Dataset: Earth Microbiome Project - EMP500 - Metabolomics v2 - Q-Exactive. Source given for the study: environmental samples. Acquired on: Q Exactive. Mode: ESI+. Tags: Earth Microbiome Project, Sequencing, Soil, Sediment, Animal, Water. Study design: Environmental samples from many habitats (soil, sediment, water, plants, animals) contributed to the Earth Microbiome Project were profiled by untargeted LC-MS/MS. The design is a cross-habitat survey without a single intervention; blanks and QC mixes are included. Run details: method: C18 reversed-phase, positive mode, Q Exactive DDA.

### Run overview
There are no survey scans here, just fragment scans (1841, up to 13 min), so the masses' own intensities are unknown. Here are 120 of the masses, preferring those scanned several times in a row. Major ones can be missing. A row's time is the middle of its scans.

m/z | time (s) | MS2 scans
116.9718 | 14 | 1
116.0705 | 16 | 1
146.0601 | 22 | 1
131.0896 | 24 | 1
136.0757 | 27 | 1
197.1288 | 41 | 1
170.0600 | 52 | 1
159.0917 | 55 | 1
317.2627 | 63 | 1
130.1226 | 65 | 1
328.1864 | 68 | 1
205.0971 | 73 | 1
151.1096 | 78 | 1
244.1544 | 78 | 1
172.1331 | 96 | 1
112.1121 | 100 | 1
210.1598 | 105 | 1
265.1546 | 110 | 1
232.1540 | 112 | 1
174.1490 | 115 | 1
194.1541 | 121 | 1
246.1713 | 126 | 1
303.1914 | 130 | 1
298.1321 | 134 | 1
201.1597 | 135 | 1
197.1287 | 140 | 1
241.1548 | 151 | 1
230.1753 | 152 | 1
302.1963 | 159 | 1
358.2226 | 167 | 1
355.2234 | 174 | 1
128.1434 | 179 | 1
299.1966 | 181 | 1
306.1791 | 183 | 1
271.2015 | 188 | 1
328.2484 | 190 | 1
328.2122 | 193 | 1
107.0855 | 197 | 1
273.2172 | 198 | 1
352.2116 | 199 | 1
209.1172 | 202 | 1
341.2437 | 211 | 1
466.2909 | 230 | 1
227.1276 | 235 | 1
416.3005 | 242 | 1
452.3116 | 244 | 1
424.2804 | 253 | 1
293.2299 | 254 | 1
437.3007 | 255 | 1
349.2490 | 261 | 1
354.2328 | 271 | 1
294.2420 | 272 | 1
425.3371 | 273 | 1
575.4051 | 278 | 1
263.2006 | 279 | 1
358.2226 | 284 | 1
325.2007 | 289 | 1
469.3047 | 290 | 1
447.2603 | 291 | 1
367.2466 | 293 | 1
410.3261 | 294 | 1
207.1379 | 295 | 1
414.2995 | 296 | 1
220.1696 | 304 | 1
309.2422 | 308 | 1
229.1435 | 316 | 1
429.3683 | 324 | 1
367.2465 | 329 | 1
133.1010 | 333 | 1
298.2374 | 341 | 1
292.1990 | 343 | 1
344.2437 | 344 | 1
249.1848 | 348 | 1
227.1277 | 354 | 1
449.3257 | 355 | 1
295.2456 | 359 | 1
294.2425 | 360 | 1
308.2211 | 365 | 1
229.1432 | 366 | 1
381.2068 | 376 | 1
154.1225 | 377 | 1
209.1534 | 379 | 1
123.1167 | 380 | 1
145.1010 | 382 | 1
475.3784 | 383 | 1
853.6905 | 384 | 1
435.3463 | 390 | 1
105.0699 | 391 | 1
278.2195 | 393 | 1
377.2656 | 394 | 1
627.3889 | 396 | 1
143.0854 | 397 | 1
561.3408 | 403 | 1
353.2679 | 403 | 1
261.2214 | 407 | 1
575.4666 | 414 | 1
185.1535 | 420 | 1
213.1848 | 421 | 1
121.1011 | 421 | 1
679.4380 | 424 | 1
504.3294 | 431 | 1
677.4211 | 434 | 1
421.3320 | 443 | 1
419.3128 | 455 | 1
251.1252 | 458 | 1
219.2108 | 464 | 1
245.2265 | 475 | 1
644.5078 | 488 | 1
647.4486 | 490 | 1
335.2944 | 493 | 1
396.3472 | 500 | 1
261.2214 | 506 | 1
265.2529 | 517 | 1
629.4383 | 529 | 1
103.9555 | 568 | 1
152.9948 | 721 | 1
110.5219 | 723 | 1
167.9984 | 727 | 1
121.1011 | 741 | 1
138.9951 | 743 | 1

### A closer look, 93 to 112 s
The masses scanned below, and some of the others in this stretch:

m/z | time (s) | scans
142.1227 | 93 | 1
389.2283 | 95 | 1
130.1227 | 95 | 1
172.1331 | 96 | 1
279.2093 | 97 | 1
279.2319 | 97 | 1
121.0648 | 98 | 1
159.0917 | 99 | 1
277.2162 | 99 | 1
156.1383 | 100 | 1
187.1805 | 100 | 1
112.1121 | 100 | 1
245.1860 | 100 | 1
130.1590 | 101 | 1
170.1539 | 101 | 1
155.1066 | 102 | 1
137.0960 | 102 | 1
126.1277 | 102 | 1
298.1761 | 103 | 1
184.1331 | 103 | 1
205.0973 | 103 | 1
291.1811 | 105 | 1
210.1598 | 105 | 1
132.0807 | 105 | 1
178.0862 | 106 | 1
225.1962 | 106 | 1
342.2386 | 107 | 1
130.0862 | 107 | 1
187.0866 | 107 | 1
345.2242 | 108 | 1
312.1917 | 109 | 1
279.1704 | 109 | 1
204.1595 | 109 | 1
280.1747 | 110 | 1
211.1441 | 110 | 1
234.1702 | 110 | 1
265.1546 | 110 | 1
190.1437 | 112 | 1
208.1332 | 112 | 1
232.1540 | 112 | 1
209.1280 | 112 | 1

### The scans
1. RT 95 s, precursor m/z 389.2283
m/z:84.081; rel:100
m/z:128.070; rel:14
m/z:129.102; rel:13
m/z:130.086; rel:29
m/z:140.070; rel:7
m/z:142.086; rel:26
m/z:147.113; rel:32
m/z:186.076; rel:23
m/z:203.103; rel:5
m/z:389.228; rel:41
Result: Likely formula C18H32N2O7 ([M+H]+, ion C18H33N2O7+). Likely class: Carboxylic acids and derivatives.
Fragment ions:
- 389.228 C18H33N2O7+ precursor
- 203.103 C8H15N2O4+
- 186.076 C8H12NO4+
- 147.113 C6H15N2O2+
- 142.086 C7H12NO2+
- 140.070 C7H10NO2+
- 130.086 C6H12NO2+
- 129.102 C6H13N2O+
- 128.070 C6H10NO2+
- 84.081 C5H10N+

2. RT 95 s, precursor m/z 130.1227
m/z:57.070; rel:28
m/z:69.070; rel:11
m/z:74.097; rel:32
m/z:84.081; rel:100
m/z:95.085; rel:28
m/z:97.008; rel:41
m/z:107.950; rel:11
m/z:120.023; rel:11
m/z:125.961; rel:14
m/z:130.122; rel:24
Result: The ion is C7H16NO+.
Fragment ions:
- 130.122 C7H16NO+ precursor
- 95.085 C7H11+ (H2O + NH3 lost)
- 84.081 C5H10N+ (C2H6O lost)
- 74.097 C4H12N+ (C3H4O lost)
- 69.070 C5H9+ (C2H7NO lost)
- 57.070 C4H9+ (C3H7NO lost)

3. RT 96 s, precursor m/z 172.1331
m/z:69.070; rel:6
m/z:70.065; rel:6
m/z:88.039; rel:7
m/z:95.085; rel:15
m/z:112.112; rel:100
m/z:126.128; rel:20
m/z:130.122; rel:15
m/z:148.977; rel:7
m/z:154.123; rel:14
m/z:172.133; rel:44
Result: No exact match. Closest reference: 1-acetamido-4-methylcyclohexane-1-carboxylic acid, CC(=O)NC1(C(=O)O)CCC(C)CC1 ([M+H]+ 200.1281), shifted by -27.9949 (-CO). So [M+H]+ of C9H17NO2. The scaffold is a hypothesis.
Fragment ions:
- 172.133 C9H18NO2+ precursor
- 154.123 C9H16NO+ (H2O lost)
- 130.122 C7H16NO+ (C2H2O lost)
- 126.128 C8H16N+ (CH2O2 lost)
- 112.112 C7H14N+ (C2H4O2 lost)
- 95.085 C7H11+ (C2H7NO2 lost)
- 70.065 C4H8N+
- 69.070 C5H9+

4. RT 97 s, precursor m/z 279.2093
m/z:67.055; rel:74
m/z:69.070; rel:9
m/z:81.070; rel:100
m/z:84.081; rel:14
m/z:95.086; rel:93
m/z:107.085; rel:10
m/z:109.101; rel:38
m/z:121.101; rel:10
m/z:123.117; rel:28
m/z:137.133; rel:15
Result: Fragments with one fitting formula: 137.133 C10H17+, 123.117 C9H15+, 109.101 C8H13+, 107.085 C8H11+, 95.086 C7H11+, 81.070 C6H9+, 69.070 C5H9+, 67.055 C5H7+. No formula scored well. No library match.

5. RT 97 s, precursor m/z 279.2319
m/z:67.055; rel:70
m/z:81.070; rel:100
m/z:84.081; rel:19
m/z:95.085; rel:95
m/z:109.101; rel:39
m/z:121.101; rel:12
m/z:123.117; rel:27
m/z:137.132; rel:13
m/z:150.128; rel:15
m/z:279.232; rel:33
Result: Fragments with one fitting formula: 137.132 C10H17+, 123.117 C9H15+, 109.101 C8H13+, 95.085 C7H11+, 81.070 C6H9+, 67.055 C5H7+. No formula scored well. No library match.

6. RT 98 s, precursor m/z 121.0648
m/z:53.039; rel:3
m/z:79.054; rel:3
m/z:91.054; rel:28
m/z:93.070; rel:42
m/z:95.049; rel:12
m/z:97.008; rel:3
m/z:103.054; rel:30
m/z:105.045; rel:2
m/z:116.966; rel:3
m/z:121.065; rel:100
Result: The ion is C8H9O+.
Fragment ions:
- 121.065 C8H9O+ precursor
- 103.054 C8H7+ (H2O lost)
- 95.049 C6H7O+ (C2H2 lost)
- 93.070 C7H9+ (CO lost)
- 91.054 C7H7+ (CH2O lost)
- 79.054 C6H7+ (C2H2O lost)
- 53.039 C4H5+ (C4H4O lost)

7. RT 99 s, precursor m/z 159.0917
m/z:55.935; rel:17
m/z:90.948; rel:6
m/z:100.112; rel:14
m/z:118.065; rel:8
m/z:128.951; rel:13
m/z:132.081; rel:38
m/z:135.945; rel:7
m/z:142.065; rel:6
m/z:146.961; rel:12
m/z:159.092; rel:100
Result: The ion is C10H11N2+.

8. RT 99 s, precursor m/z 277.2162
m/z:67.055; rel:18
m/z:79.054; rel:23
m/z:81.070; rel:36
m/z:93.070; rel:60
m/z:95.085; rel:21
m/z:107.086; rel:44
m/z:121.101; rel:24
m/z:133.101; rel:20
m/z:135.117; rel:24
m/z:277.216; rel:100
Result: FA 18:4, C18H28O2, [M+H]+ (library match). Compound class: fatty acid.
Fragment ions:
- 277.216 C18H29O2+ precursor
- 135.117 C10H15+
- 107.086 C8H11+
- 95.085 C7H11+
- 93.070 C7H9+
- 81.070 C6H9+
- 79.054 C6H7+
- 67.055 C5H7+

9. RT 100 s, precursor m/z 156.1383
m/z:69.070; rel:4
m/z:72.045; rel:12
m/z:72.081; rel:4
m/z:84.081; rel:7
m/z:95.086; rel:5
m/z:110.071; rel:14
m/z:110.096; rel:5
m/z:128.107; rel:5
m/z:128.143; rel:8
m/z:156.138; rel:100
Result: The ion is C9H18NO+.
Fragment ions:
- 156.138 C9H18NO+ precursor
- 128.143 C8H18N+ (CO lost)
- 128.107 C7H14NO+ (C2H4 lost)
- 110.096 C7H12N+ (C2H6O lost)
- 95.086 C7H11+ (C2H7NO lost)
- 84.081 C5H10N+ (C4H8O lost)
- 72.081 C4H10N+ (C5H8O lost)
- 72.045 C3H6NO+ (C6H12 lost)
- 69.070 C5H9+ (C4H9NO lost)

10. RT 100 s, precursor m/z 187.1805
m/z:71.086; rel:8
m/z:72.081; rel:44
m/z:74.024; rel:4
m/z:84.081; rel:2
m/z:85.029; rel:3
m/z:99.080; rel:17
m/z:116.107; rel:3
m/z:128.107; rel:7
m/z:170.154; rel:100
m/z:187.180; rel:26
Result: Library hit: putrescine-C6:0; C10H22N2O; [M+H]+; CCCCCC(=O)NCCCCN.
Fragment ions:
- 187.180 C10H23N2O+ precursor
- 170.154 C10H20NO+ (NH3 lost)
- 128.107 C7H14NO+ (piece *CNC(=O)CCCCC)
- 116.107 C6H14NO+ (piece *NC(=O)CCCCC)
- 99.080 C6H11O+ (piece *C(=O)CCCCC)
- 72.081 C4H10N+ (piece *CCCCN)
- 71.086 C5H11+ (piece *CCCCC)

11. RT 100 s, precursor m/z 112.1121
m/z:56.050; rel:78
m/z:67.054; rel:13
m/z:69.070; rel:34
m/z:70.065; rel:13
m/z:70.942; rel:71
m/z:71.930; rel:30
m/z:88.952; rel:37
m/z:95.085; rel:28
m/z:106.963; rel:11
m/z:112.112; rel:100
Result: The ion is C7H14N+.
Fragment ions:
- 112.112 C7H14N+ precursor
- 95.085 C7H11+ (NH3 lost)
- 70.065 C4H8N+ (C3H6 lost)
- 69.070 C5H9+ (C2H5N lost)
- 67.054 C5H7+ (C2H7N lost)
- 56.050 C3H6N+ (C4H8 lost)

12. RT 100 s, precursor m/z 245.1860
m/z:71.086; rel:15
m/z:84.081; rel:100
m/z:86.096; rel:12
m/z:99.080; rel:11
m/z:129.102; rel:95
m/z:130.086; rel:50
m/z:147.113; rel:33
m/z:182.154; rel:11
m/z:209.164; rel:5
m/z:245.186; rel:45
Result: C12H24N2O3, [M+H]+: CCCCCC(=O)NC(CCCCN)C(=O)O or an isomer (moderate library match).
Fragment ions:
- 245.186 C12H25N2O3+ precursor
- 182.154 C11H20NO+ (CH5NO2 lost)
- 147.113 C6H15N2O2+ (C6H10O lost)
- 130.086 C6H12NO2+
- 129.102 C6H13N2O+
- 99.080 C6H11O+
- 84.081 C5H10N+
- 71.086 C5H11+

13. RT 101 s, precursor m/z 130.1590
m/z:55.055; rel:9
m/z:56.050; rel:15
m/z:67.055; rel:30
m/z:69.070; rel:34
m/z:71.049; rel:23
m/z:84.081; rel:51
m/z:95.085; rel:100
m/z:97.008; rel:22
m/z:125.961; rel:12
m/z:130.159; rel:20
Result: Ion formula probably C8H20N+. Much of the strong signal is not assigned to this ion.

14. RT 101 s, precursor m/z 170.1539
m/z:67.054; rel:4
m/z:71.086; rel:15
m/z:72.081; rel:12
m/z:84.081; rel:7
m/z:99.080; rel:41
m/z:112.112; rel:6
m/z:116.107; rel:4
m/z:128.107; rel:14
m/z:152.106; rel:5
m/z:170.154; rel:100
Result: Comes out with scan 10, and the two masses fit one molecule, C10H22N2O, as [M+H]+ there and [M+H-NH3]+ here. So this ion is probably C10H20NO+.
Fragment ions:
- 170.154 C10H20NO+ precursor
- 128.107 C7H14NO+ (C3H6 lost)
- 116.107 C6H14NO+ (C4H6 lost)
- 112.112 C7H14N+ (C3H6O lost)
- 99.080 C6H11O+ (C4H9N lost)
- 84.081 C5H10N+ (C5H10O lost)
- 72.081 C4H10N+ (C6H10O lost)
- 71.086 C5H11+ (C5H9NO lost)
- 67.054 C5H7+

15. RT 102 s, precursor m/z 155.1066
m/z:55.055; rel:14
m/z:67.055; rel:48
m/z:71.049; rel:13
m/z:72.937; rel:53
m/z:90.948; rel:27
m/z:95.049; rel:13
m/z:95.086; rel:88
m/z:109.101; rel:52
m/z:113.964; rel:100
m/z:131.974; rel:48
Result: Precursor loses CH2O2 to 109.101, C2H4O2 to 95.086. Fragments with one fitting formula: 109.101 C8H13+, 95.086 C7H11+, 95.049 C6H7O+, 71.049 C4H7O+, 67.055 C5H7+, 55.055 C4H7+. No formula scored well. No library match.

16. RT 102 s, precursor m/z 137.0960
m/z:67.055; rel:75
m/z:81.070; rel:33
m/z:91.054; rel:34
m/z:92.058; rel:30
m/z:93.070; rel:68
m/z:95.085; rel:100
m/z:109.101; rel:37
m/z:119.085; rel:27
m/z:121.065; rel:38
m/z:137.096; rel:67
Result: The ion is C9H13O+.
Fragment ions:
- 137.096 C9H13O+ precursor
- 121.065 C8H9O+ (CH4 lost)
- 119.085 C9H11+ (H2O lost)
- 109.101 C8H13+ (CO lost)
- 95.085 C7H11+ (C2H2O lost)
- 93.070 C7H9+ (C2H4O lost)
- 91.054 C7H7+ (C2H6O lost)
- 81.070 C6H9+ (C3H4O lost)
- 67.055 C5H7+ (C4H6O lost)

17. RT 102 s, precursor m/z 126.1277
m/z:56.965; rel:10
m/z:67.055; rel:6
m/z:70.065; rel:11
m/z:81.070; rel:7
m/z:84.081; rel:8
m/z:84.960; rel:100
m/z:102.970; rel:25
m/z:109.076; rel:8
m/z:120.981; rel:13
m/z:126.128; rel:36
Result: The ion is C8H16N+. This ion alone may not settle the call. Much of the strong signal is not assigned to this ion.

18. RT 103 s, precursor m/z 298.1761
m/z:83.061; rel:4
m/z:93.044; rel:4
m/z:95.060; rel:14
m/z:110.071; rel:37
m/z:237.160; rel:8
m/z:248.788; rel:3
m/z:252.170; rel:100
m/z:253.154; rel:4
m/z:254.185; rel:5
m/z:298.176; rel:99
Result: Ion formula probably C14H24N3O4+. Likely class: Carboxylic acids and derivatives.
Ranked candidates for C14H23N3O4 [M+H]+:
- 6% O=C(CCCCCCCO)NC(Cc1cnc[nH]1)C(=O)O (in silico)
- 5% CCCCCCC(O)C(=O)NC(Cc1cnc[nH]1)C(=O)O (in silico)
- 89% not listed
Fragment ions:
- 298.176 C14H24N3O4+ precursor
- 254.185 C13H24N3O2+ (CO2 lost)
- 252.170 C13H22N3O2+ (CH2O2 lost)
- 237.160 C13H21N2O2+ (CH3NO2 lost)
- 110.071 C5H8N3+
- 95.060 C5H7N2+
- 93.044 C5H5N2+

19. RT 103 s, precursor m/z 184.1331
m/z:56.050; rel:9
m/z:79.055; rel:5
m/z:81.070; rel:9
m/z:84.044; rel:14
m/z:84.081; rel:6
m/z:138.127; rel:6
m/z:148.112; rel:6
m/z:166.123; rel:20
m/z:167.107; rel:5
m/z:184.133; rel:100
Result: The ion is C10H18NO2+.
Fragment ions:
- 184.133 C10H18NO2+ precursor
- 167.107 C10H15O2+ (NH3 lost)
- 166.123 C10H16NO+ (H2O lost)
- 148.112 C10H14N+ (2 H2O lost)
- 138.127 C9H16N+ (CH2O2 lost)
- 84.081 C5H10N+
- 84.044 C4H6NO+
- 81.070 C6H9+
- 79.055 C6H7+
- 56.050 C3H6N+

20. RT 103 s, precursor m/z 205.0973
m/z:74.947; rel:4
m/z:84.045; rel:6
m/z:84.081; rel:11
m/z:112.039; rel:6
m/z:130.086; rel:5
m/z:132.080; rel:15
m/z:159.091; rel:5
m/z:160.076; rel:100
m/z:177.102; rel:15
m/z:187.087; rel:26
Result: Likely formula C11H12N2O2 ([M+H]+, ion C11H13N2O2+). Likely class: Indoles and derivatives.
Fragment ions:
- 187.087 C11H11N2O+ (H2O lost)
- 177.102 C10H13N2O+ (CO lost)
- 160.076 C10H10NO+ (CH3NO lost)
- 159.091 C10H11N2+ (CH2O2 lost)
- 132.080 C9H10N+ (C2H3NO2 lost)
- 112.039 C5H6NO2+ (C6H7N lost)
- 84.081 C5H10N+
- 84.045 C4H6NO+

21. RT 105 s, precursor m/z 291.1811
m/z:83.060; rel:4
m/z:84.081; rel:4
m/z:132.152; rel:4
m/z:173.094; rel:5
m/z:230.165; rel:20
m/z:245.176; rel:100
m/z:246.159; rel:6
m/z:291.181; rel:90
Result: Ion formula probably C15H23N4O2+. This ion alone may not settle the call.
Fragment ions:
- 291.181 C15H23N4O2+ precursor
- 246.159 C14H20N3O+ (CH3NO lost)
- 245.176 C14H21N4+ (CH2O2 lost)
- 230.165 C14H20N3+ (CH3NO2 lost)
- 84.081 C5H10N+
- 83.060 C4H7N2+

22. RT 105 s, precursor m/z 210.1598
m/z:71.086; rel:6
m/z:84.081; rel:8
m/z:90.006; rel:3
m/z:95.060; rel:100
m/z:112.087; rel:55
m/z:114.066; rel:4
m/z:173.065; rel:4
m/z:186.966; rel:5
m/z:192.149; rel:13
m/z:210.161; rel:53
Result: Likely formula C11H19N3O ([M+H]+, ion C11H20N3O+). Likely class: Fatty Acyls.
Fragment ions:
- 210.161 C11H20N3O+ precursor
- 192.149 C11H18N3+ (H2O lost)
- 114.066 C4H8N3O+ (C7H12 lost)
- 112.087 C5H10N3+ (C6H10O lost)
- 95.060 C5H7N2+
- 84.081 C5H10N+
- 71.086 C5H11+

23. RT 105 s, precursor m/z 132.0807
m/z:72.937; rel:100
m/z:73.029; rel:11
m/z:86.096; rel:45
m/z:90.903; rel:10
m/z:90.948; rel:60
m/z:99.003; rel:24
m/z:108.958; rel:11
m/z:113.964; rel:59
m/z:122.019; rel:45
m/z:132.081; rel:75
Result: Ion formula probably C9H10N+. Much of the strong signal is not assigned to this ion.

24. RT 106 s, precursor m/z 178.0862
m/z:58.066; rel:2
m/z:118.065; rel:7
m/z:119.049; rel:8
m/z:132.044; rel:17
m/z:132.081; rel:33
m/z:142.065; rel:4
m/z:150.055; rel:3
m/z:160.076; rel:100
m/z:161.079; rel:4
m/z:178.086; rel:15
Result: Likely formula C10H11NO2 ([M+H]+, ion C10H12NO2+).
Ranked candidates for C10H11NO2 [M+H]+:
- 6% 3-(2-hydroxyethyl)-1,3-dihydroindol-2-one, O=C1Nc2ccccc2C1CCO
- 6% 3-hydroxy-1,3,4,5-tetrahydro-1-benzazepin-2-one, O=C1Nc2ccccc2CCC1O
- 4% 3a-Hydroxyfuroindoline, OC12CCOC1Nc1ccccc12
- 3% CC1c2ccccc2NC(=O)C1O (in silico)
- 81% not listed
Fragment ions:
- 178.086 C10H12NO2+ precursor
- 160.076 C10H10NO+ (H2O lost)
- 132.081 C9H10N+ (CH2O2 lost)
- 132.044 C8H6NO+ (C2H6O lost)
- 119.049 C8H7O+ (C2H5NO lost)
- 118.065 C8H8N+ (C2H4O2 lost)

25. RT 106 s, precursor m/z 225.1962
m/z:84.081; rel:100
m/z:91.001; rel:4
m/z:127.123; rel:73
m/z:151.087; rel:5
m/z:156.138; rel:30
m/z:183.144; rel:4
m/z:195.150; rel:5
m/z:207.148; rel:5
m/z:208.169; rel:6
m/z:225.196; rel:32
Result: Likely formula C13H24N2O ([M+H]+, ion C13H25N2O+).
Fragment ions:
- 225.196 C13H25N2O+ precursor
- 208.169 C13H22NO+ (NH3 lost)
- 195.150 C11H19N2O+ (C2H6 lost)
- 156.138 C9H18NO+ (C4H7N lost)
- 127.123 C7H15N2+ (C6H10O lost)
- 84.081 C5H10N+

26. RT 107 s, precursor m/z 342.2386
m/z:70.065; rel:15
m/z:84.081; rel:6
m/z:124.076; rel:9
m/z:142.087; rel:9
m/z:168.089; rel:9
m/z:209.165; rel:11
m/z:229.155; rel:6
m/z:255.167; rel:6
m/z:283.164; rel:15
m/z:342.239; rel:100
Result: Likely formula C17H31N3O4 ([M+H]+, ion C17H32N3O4+).
Fragment ions:
- 342.239 C17H32N3O4+ precursor
- 229.155 C11H21N2O3+
- 209.165 C12H21N2O+
- 168.089 C8H12N2O2+•
- 142.087 C7H12NO2+
- 124.076 C7H10NO+
- 84.081 C5H10N+
- 70.065 C4H8N+

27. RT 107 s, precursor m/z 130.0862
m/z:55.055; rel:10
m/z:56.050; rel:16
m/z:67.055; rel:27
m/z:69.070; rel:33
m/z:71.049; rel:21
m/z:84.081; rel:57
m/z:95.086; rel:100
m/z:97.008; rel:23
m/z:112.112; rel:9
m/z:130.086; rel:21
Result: The ion is C6H12NO2+.
Fragment ions:
- 130.086 C6H12NO2+ precursor
- 84.081 C5H10N+ (CH2O2 lost)
- 71.049 C4H7O+ (C2H5NO lost)
- 69.070 C5H9+ (CH3NO2 lost)
- 67.055 C5H7+ (CH5NO2 lost)
- 56.050 C3H6N+ (C3H6O2 lost)
- 55.055 C4H7+ (C2H5NO2 lost)

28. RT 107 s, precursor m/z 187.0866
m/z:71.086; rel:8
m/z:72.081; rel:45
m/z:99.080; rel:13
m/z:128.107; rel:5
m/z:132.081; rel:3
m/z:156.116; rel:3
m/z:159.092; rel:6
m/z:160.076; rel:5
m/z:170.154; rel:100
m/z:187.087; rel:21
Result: Ion formula probably C11H11N2O+. This ion alone may not settle the call.

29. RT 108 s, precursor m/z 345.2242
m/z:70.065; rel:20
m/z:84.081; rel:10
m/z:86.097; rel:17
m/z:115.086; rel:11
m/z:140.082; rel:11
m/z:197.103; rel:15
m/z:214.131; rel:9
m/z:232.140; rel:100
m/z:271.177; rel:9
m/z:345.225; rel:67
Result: Likely formula C14H28N6O4 ([M+H]+, ion C14H29N6O4+).
Fragment ions:
- 345.225 C14H29N6O4+ precursor
- 271.177 C12H23N4O3+ (C2H6N2O lost)
- 232.140 C8H18N5O3+
- 214.131 C8H16N5O2+
- 197.103 C8H13N4O2+
- 140.082 C6H10N3O+
- 115.086 C5H11N2O+
- 86.097 C5H12N+
- 84.081 C5H10N+
- 70.065 C4H8N+

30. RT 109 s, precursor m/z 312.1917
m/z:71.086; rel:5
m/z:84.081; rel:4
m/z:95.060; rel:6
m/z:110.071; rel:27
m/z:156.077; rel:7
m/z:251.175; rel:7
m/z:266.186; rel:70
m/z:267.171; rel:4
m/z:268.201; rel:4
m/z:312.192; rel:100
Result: Likely formula C15H25N3O4 ([M+H]+, ion C15H26N3O4+). Likely class: Carboxylic acids and derivatives.
Ranked candidates for C15H25N3O4 [M+H]+:
- 9% O=C(CCCCCCCCO)NC(Cc1cnc[nH]1)C(=O)O (in silico)
- 9% CCCCCC1OC(O)CC1n1cnc(CC(N)C(=O)O)c1
- 3% CC(O)CCCCCCC(=O)NC(Cc1cnc[nH]1)C(=O)O (in silico)
- 79% not listed
Fragment ions:
- 312.192 C15H26N3O4+ precursor
- 268.201 C14H26N3O2+ (CO2 lost)
- 267.171 C14H23N2O3+ (CH3NO lost)
- 266.186 C14H24N3O2+ (CH2O2 lost)
- 251.175 C14H23N2O2+ (CH3NO2 lost)
- 156.077 C6H10N3O2+
- 110.071 C5H8N3+
- 95.060 C5H7N2+
- 84.081 C5H10N+
- 71.086 C5H11+

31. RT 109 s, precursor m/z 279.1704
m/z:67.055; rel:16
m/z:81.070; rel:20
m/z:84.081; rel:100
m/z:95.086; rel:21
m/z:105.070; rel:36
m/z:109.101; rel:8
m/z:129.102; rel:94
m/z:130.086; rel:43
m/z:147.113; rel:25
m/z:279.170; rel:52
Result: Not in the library, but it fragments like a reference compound (NCCCCC(NC(=O)Cc1ccccc1)C(=O)O) offset by +14.0157 = +CH2. That gives C15H22N2O3 ([M+H]+). Likely change: one more CH2 (methylated form or homolog). The formula is firmer than the structure.
Fragment ions:
- 279.170 C15H23N2O3+ precursor
- 147.113 C6H15N2O2+
- 130.086 C6H12NO2+
- 129.102 C6H13N2O+
- 105.070 C8H9+
- 84.081 C5H10N+
- 81.070 C6H9+
- 67.055 C5H7+

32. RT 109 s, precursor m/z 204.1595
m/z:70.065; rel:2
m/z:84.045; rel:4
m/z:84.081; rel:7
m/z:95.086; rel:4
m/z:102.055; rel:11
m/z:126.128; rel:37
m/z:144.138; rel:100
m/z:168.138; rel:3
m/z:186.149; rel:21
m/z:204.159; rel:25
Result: The ion is C10H22NO3+. Likely class: Carboxylic acids and derivatives.
Fragment ions:
- 204.159 C10H22NO3+ precursor
- 186.149 C10H20NO2+ (H2O lost)
- 144.138 C8H18NO+ (C2H4O2 lost)
- 126.128 C8H16N+ (C2H6O3 lost)
- 102.055 C4H8NO2+
- 95.086 C7H11+
- 84.081 C5H10N+

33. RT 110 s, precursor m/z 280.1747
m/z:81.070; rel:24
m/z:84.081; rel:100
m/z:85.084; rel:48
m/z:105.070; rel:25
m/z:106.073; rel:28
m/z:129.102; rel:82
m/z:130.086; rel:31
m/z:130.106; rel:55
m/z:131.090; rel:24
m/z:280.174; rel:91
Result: Fragments with one fitting formula: 130.086 C6H12NO2+, 129.102 C6H13N2O+, 105.070 C8H9+, 84.081 C5H10N+, 81.070 C6H9+. Possible markers: 84.081 (lysine or pipecolate immonium). No formula scored well. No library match.

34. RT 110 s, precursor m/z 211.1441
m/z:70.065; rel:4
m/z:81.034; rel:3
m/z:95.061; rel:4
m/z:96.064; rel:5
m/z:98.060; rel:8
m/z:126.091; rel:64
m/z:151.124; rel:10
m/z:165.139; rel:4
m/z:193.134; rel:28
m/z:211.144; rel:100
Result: Likely formula C11H18N2O2 ([M+H]+, ion C11H19N2O2+). Likely class: Pyrrolidines.
Ranked candidates for C11H18N2O2 [M+H]+:
- 43% 1-[3-(2-oxopyrrolidin-1-yl)propyl]pyrrolidin-2-one, O=C1CCCN1CCCN1CCCC1=O
- 4% 2-methyl-N-[3-(2-oxopyrrolidin-1-yl)propyl]prop-2-enamide, C=C(C)C(=O)NCCCN1CCCC1=O
- 53% not listed
Fragment ions:
- 211.144 C11H19N2O2+ precursor
- 193.134 C11H17N2O+ (H2O lost)
- 165.139 C10H17N2+ (CH2O2 lost)
- 151.124 C9H15N2+ (C2H4O2 lost)
- 126.091 C7H12NO+ (C4H7NO lost)
- 98.060 C5H8NO+
- 95.061 C5H7N2+
- 81.034 C5H5O+
- 70.065 C4H8N+

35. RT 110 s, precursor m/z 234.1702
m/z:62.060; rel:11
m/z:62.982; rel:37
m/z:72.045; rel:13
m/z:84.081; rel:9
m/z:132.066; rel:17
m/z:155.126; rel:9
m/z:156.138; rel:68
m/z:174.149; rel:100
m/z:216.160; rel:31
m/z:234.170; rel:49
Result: Likely formula C11H23NO4 ([M+H]+, ion C11H24NO4+).
Ranked candidates for C11H23NO4 [M+H]+:
- 10% CCCCCC(O)C(CC(=O)O)NCCO (in silico)
- 90% not listed
Fragment ions:
- 234.170 C11H24NO4+ precursor
- 216.160 C11H22NO3+ (H2O lost)
- 174.149 C9H20NO2+ (C2H4O2 lost)
- 156.138 C9H18NO+ (C2H6O3 lost)
- 132.066 C5H10NO3+
- 84.081 C5H10N+
- 72.045 C3H6NO+
- 62.060 C2H8NO+

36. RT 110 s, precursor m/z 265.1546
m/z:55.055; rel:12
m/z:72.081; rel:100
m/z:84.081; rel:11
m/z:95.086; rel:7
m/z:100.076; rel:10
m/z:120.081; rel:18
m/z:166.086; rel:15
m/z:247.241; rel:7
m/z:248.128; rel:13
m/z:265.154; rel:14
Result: [M+H]+ of C14H20N2O3; probably Valylphenylalanine, CC(C)C(N)C(=O)NC(Cc1ccccc1)C(=O)O or a near isomer. Likely class: Carboxylic acids and derivatives.
Fragment ions:
- 265.154 C14H21N2O3+ precursor
- 248.128 C14H18NO3+ (NH3 lost)
- 166.086 C9H12NO2+ (C5H9NO lost)
- 120.081 C8H10N+
- 100.076 C5H10NO+
- 95.086 C7H11+
- 84.081 C5H10N+
- 72.081 C4H10N+
- 55.055 C4H7+

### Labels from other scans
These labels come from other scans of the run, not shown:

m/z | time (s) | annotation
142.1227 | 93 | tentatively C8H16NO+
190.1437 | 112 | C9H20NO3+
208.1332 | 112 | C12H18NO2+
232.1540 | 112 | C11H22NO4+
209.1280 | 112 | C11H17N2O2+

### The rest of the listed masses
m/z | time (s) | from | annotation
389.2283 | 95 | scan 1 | probably C18H32N2O7 [M+H]+
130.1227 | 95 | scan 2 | C7H16NO+
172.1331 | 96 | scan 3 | probably C9H17NO2 [M+H]+
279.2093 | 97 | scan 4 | unknown
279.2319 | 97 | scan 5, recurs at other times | unknown (perhaps background, or a peak's tail)
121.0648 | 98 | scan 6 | C8H9O+
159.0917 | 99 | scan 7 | probably C10H11N2+
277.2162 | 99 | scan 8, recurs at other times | putatively FA 18:4, C18H28O2 [M+H]+ (perhaps background, or a peak's tail)
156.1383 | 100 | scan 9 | C9H18NO+
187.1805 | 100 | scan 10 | putatively putrescine-C6:0, C10H22N2O [M+H]+
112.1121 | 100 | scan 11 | C7H14N+
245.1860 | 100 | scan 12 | tentatively CCCCCC(=O)NC(CCCCN)C(=O)O or an isomer, C12H24N2O3 [M+H]+
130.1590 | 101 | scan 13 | tentatively C8H20N+ (the spectrum may be mixed)
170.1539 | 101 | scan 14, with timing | probably [M+H-NH3]+ of the molecule that gives 187.1805 (putatively putrescine-C6:0)
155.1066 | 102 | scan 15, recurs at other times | unknown (perhaps background, or a peak's tail)
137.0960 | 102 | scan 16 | C9H13O+
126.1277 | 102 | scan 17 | probably C8H16N+ (the spectrum may be mixed)
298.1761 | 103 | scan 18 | tentatively C14H24N3O4+
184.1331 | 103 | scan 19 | C10H18NO2+
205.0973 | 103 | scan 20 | probably C11H12N2O2 [M+H]+
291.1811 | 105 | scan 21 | tentatively C15H23N4O2+
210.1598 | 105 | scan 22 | probably C11H19N3O [M+H]+
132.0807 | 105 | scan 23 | tentatively C9H10N+ (the spectrum may be mixed)
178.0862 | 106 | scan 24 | probably C10H11NO2 [M+H]+
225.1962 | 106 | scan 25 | probably C13H24N2O [M+H]+
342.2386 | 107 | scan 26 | probably C17H31N3O4 [M+H]+
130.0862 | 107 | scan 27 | C6H12NO2+
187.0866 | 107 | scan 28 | tentatively C11H11N2O+
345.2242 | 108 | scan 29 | probably C14H28N6O4 [M+H]+
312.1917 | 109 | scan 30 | probably C15H25N3O4 [M+H]+
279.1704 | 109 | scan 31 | probably C15H22N2O3 [M+H]+
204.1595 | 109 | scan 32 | C10H22NO3+
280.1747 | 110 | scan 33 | unknown
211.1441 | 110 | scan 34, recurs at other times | probably C11H18N2O2 [M+H]+ (perhaps background, or a peak's tail)
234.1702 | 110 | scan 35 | probably C11H23NO4 [M+H]+
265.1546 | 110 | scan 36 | likely Valylphenylalanine or an isomer, C14H20N2O3 [M+H]+

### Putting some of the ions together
- At 100 s, 2 masses probably come from one molecule, putatively putrescine-C6:0 (C10H22N2O): 187.1805 [M+H]+ and 170.1539 [M+H-NH3]+.